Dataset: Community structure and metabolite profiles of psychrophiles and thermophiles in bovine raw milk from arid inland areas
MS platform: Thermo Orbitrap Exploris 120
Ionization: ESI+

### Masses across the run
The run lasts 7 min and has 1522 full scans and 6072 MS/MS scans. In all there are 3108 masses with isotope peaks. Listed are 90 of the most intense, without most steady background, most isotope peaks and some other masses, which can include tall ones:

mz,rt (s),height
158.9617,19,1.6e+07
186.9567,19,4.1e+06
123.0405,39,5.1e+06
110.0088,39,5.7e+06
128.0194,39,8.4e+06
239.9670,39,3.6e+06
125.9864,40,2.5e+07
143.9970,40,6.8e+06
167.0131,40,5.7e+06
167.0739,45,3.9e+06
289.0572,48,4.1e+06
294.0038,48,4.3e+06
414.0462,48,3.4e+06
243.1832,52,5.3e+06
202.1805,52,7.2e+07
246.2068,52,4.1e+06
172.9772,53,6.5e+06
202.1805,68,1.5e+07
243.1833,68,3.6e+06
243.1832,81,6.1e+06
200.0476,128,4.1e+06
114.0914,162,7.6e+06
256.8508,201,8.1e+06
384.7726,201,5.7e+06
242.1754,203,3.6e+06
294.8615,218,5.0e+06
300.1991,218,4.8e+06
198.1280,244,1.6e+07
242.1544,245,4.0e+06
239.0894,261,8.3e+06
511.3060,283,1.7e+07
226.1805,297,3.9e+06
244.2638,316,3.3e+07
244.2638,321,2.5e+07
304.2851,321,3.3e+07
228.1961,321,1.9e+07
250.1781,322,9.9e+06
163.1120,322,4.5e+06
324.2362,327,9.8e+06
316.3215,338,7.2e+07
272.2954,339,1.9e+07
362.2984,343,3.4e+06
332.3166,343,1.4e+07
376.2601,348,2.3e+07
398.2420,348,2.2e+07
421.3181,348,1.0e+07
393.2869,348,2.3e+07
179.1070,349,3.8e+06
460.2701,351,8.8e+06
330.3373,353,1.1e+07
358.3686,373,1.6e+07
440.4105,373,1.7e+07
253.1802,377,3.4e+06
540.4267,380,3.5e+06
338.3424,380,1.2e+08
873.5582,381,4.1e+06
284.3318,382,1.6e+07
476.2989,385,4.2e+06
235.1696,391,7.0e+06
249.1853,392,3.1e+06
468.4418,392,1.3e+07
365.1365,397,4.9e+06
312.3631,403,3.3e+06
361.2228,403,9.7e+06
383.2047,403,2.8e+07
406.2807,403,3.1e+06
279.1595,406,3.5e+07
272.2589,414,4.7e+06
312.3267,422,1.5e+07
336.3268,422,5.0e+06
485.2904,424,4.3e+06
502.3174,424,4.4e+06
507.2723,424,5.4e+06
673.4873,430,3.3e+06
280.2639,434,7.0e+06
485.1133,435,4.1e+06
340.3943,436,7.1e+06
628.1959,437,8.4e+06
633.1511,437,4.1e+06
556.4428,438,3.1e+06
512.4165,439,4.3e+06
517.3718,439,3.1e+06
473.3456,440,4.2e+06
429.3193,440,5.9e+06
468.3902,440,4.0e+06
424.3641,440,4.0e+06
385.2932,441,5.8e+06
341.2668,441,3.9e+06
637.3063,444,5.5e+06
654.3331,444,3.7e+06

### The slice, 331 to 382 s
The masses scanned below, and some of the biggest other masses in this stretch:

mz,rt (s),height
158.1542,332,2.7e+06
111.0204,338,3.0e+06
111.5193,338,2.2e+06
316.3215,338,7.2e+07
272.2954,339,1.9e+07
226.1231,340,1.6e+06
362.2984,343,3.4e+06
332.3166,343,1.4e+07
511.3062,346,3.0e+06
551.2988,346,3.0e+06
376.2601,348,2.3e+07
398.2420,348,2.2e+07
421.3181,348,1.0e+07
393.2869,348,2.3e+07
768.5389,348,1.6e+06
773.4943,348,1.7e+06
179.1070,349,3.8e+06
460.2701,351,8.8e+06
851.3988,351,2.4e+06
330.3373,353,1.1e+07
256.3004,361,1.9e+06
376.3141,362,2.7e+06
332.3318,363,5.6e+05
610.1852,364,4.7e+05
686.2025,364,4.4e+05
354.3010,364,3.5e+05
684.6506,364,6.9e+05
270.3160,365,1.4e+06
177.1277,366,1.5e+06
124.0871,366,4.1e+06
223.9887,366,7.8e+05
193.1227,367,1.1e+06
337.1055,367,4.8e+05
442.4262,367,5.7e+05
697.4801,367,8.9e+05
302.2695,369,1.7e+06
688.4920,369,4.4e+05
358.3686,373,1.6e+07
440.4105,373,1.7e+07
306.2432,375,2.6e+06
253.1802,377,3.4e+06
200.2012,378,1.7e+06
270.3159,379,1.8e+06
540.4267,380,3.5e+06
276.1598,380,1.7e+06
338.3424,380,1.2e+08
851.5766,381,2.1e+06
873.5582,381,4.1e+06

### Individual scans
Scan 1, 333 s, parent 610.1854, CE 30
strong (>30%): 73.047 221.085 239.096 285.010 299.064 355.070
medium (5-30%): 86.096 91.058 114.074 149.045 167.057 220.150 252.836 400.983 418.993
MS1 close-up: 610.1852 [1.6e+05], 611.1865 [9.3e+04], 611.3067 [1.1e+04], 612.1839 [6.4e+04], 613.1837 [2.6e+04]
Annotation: Reads as siloxane background ion. Confidence 0.95.

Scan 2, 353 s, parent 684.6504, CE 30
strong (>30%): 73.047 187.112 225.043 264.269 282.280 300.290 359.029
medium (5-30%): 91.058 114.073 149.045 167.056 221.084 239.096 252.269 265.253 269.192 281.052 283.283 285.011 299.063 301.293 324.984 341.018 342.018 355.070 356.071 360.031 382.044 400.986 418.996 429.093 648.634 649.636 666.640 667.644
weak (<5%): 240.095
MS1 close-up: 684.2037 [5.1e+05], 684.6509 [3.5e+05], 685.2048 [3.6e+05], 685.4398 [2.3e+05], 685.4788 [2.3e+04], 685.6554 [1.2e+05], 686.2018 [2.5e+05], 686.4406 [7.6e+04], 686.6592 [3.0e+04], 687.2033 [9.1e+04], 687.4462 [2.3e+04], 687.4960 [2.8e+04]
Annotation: Ion formula probably C42H86NO5+. The spectrum may be mixed.

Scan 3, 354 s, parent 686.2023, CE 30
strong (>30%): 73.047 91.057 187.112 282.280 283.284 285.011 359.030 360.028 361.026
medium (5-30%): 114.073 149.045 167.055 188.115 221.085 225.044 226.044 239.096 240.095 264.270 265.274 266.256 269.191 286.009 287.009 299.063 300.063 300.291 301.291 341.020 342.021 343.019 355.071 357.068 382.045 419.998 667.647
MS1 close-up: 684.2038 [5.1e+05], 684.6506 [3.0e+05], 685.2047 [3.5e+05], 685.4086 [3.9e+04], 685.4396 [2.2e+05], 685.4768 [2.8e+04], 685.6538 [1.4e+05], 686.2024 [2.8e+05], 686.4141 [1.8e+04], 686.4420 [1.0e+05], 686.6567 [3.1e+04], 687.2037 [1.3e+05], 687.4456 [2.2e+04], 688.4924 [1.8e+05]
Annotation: By mass alone: 149.045 C5H9O5+. The spectrum may be mixed.

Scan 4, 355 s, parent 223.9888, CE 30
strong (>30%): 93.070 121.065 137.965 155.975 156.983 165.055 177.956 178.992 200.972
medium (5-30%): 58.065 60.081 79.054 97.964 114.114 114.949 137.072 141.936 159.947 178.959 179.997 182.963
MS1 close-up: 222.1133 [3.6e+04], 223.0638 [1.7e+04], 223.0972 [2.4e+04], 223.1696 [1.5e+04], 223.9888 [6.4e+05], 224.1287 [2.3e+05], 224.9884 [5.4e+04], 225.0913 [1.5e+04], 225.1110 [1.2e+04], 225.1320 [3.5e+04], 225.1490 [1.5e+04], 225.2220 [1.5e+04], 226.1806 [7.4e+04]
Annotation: Reads as inorganic or metal-containing ion. A better scan would help confirm this. Confidence 0.78.

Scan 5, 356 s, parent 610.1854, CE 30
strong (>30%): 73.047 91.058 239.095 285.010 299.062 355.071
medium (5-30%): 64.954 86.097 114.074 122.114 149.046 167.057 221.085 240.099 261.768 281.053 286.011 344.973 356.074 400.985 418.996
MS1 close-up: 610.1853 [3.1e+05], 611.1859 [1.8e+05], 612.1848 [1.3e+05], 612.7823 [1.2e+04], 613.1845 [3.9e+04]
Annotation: By mass alone: 167.057 C6H7N4O2+, 86.097 C5H12N+.

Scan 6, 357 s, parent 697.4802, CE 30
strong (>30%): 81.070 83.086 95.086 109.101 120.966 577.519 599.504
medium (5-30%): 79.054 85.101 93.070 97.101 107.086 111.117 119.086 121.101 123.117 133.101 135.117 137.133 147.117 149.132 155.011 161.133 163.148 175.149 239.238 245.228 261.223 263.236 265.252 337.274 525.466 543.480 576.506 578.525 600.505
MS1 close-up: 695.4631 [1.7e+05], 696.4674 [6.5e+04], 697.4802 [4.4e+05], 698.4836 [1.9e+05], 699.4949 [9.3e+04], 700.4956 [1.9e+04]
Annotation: Neutral losses: H3PO4 to 599.504. Tentatively the lipid PA 36:4 (C39H69O8P, [M+H]+). A better scan would help confirm this. Confidence 0.53.

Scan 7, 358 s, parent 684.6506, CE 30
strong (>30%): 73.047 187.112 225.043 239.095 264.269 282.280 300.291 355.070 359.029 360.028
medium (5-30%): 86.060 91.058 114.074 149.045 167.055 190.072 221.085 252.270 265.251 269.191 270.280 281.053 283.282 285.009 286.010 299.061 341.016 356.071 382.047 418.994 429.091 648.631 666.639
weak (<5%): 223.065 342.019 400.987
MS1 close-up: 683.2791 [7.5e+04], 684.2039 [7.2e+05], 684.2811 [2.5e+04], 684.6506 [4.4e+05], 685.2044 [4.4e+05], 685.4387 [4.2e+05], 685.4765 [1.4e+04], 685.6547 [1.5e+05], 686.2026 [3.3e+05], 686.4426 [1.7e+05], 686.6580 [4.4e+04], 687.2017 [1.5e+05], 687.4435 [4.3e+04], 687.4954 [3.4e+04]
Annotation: Ion formula probably C42H86NO5+. The spectrum may be mixed.

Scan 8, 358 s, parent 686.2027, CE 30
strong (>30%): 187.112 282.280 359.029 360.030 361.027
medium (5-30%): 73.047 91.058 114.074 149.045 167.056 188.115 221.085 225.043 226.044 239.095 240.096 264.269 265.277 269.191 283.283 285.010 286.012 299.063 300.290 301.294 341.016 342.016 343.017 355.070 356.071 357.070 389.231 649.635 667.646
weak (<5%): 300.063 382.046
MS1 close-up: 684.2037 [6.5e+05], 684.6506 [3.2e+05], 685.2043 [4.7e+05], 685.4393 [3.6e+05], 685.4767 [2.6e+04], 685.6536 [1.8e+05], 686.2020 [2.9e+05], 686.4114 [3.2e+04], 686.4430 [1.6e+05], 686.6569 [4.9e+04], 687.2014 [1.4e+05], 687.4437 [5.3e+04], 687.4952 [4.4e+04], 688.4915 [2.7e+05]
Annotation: Reads as siloxane background ion. Confidence 0.95. The spectrum may be mixed.

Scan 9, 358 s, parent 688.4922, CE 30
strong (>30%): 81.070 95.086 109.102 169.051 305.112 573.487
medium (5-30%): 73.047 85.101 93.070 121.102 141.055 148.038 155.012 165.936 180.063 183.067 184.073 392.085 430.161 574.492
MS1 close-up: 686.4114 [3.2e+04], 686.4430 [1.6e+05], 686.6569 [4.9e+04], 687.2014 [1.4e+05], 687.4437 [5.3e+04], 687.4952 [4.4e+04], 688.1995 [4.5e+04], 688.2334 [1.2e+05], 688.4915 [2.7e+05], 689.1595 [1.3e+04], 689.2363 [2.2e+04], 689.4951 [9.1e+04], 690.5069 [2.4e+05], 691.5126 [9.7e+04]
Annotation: Ion formula probably C37H71NO8P+. Confidence 0.81. Class: Glycerophospholipids. A better scan would help confirm this.

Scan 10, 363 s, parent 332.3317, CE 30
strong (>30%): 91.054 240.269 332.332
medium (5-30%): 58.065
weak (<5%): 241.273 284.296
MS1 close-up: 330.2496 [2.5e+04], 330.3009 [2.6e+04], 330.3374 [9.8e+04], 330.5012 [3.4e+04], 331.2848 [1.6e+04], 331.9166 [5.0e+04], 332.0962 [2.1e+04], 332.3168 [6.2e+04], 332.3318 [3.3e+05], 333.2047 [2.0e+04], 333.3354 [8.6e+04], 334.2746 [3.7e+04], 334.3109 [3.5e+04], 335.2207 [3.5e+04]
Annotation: Composition C23H42N+; not identified further. Confidence 1.00.

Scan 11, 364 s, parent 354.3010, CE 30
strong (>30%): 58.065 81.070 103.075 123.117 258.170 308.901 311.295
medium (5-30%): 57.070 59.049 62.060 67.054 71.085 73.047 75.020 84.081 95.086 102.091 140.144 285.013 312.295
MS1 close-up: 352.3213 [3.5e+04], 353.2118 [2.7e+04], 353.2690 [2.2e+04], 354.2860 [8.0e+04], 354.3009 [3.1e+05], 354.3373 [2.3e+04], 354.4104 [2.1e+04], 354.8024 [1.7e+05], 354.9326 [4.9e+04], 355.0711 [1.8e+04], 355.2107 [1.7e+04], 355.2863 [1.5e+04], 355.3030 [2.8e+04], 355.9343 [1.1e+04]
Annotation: Neutral losses: HNCO to 311.295. Peaks explained: 311.295 C20H39O2+, 58.065 C3H8N+. Composition C21H40NO3+; not identified further. Confidence 0.98. The spectrum may be mixed.

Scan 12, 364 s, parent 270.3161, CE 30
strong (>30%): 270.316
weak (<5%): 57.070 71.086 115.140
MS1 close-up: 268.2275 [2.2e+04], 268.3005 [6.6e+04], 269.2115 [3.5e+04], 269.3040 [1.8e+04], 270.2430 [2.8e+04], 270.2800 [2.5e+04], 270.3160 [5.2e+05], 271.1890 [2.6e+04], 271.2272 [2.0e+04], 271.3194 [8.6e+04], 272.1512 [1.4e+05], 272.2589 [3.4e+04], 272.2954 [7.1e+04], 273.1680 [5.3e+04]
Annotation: Composition C18H40N+; not identified further. Confidence 1.00. Class: Organonitrogen compounds.

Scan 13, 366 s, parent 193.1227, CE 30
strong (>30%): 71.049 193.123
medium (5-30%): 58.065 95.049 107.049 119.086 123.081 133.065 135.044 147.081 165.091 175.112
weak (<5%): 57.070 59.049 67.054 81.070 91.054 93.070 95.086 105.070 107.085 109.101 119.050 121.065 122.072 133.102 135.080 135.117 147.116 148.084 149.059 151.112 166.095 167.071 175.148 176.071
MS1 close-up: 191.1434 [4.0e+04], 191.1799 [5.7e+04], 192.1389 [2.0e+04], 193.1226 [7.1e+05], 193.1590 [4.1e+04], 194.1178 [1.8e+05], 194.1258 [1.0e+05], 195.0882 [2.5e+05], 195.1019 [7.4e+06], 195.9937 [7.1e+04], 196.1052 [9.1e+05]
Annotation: C12H17O2+; most likely C12H16O2 as [M+H]+. No structure assigned. Confidence 0.96.
Possible structures for C12H16O2 [M+H]+ (probability):
1-(4-ethoxyphenyl)-2-methylpropan-1-one, CCOc1ccc(C(=O)C(C)C)cc1: 16%
1-(4-ethoxyphenyl)butan-1-one, CCCC(=O)c1ccc(OCC)cc1: 10%
not listed: 74%

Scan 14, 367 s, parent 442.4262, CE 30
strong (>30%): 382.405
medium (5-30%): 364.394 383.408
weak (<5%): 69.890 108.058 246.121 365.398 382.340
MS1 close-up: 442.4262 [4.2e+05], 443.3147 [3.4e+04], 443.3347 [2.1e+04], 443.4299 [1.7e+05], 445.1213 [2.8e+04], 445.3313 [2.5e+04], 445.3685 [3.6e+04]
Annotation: Composition C27H56NO3+; not identified further. Confidence 1.00.

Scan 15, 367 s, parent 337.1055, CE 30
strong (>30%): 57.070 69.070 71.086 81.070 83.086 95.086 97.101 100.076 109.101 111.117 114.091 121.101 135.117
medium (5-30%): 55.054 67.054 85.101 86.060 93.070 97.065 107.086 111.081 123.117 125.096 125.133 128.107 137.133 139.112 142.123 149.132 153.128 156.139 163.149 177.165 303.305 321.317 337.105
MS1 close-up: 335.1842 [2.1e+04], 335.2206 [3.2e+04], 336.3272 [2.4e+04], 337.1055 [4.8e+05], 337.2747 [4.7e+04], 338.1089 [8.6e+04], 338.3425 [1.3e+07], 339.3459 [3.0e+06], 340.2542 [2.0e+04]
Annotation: Peaks explained: 97.101 C7H13+, 83.086 C6H11+. Ion formula probably C18H18NaO5+. Confidence 0.63.

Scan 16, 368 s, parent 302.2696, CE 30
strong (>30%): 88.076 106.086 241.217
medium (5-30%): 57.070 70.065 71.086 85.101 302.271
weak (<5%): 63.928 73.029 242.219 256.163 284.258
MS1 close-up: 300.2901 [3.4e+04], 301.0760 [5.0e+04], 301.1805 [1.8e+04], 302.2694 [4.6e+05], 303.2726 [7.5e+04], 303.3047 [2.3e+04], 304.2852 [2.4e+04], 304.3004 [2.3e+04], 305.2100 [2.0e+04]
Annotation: Fragments: 241.217 C15H29O2+, 106.086 C4H12NO2+, 88.076 C4H10NO+. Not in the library, but it fragments like Lauryl diethanolamide (CCCCCCCCCCCC(=O)N(CCO)CCO) offset by +14.0157 = +CH2. Ion C17H36NO3+, neutral C17H35NO3. Suggests one more CH2 (methylated form or homolog). The scaffold is a hypothesis.

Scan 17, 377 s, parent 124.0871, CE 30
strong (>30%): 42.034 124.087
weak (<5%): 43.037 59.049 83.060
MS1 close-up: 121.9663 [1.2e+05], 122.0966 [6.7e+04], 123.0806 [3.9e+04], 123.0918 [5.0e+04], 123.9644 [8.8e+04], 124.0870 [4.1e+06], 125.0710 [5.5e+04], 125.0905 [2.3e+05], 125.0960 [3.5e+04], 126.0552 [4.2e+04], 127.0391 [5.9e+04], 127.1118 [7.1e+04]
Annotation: Peaks explained: 83.060 C4H7N2+, 42.034 C2H4N+. C6H10N3+; most likely C6H9N3 as [M+H]+. No structure assigned. Confidence 0.92.
Possible structures for C6H9N3 [M+H]+ (probability):
2,4,6-trimethyl-1,3,5-triazine, Cc1nc(C)nc(C)n1: 43%
3,3'-Iminobispropanenitrile, N#CCCNCCC#N: 10%
2,5-dimethylpyrimidin-4-amine, Cc1ncc(C)c(N)n1: 3%
not listed: 44%

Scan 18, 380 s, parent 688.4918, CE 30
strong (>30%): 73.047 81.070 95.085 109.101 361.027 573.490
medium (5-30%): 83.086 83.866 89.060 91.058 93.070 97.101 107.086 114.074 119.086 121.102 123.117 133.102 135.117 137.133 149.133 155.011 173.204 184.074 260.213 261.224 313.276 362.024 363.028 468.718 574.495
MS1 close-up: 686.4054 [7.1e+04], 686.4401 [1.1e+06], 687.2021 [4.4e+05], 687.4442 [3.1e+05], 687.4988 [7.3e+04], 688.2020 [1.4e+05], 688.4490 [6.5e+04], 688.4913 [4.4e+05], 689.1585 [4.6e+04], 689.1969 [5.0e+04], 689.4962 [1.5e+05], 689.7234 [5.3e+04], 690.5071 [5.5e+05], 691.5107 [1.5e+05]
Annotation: Assigned ions: 109.101 C8H13+, 95.085 C7H11+, 81.070 C6H9+. Composition C37H71NO8P+; not identified further. Confidence 0.98.

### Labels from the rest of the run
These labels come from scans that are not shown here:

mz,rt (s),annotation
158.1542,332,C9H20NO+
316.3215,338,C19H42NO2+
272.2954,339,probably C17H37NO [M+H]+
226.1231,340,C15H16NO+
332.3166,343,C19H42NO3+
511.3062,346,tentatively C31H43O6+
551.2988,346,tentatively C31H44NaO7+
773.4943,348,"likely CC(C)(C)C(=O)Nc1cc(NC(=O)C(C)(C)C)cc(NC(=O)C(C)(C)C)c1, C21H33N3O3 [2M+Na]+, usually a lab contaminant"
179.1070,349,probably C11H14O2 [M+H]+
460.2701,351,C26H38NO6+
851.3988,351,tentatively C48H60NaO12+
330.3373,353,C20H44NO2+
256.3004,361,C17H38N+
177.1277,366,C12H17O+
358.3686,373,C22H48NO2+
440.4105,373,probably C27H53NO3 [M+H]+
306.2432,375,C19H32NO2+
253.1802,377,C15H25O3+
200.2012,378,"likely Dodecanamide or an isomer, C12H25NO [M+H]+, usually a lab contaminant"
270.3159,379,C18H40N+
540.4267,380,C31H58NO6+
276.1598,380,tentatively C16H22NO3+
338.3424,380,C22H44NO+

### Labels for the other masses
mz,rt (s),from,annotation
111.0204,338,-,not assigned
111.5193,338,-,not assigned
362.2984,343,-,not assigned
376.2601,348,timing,"probably [M+H]+ of the molecule that gives 773.4943 (C21H33N3O3), usually a lab contaminant"
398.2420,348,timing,"probably [M+Na]+ of the molecule that gives 773.4943 (C21H33N3O3), usually a lab contaminant"
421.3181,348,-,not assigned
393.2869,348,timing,"probably [M+NH4]+ of the molecule that gives 773.4943 (C21H33N3O3), usually a lab contaminant"
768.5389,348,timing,"probably [2M+NH4]+ of the molecule that gives 773.4943 (C21H33N3O3), usually a lab contaminant"
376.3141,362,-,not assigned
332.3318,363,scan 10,C23H42N+
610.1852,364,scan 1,probably a siloxane background ion
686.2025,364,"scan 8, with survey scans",probably an isotope peak of 684.2038
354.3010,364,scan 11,C21H40NO3+ (the spectrum may be mixed)
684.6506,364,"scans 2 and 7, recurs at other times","tentatively C42H86NO5+ (the spectrum may be mixed) (perhaps background, or a peak's tail)"
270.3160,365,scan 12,C18H40N+
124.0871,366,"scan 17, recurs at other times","probably C6H9N3 [M+H]+ (perhaps background, or a peak's tail)"
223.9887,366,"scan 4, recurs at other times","probably an inorganic or metal-containing ion (perhaps background, or a peak's tail)"
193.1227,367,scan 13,probably C12H16O2 [M+H]+
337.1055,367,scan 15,tentatively C18H18NaO5+
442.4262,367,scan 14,C27H56NO3+
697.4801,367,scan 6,"tentatively PA 36:4, C39H69O8P [M+H]+"
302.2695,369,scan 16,C17H36NO3+
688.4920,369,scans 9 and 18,tentatively C37H71NO8P+
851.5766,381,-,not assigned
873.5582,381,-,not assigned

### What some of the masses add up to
- At 348 s, 5 masses probably come from one molecule, likely CC(C)(C)C(=O)Nc1cc(NC(=O)C(C)(C)C)cc(NC(=O)C(C)(C)C)c1 (C21H33N3O3), usually a lab contaminant: 773.4943 [2M+Na]+, 376.2601 [M+H]+, 398.2420 [M+Na]+, 393.2869 [M+NH4]+ and 768.5389 [2M+NH4]+.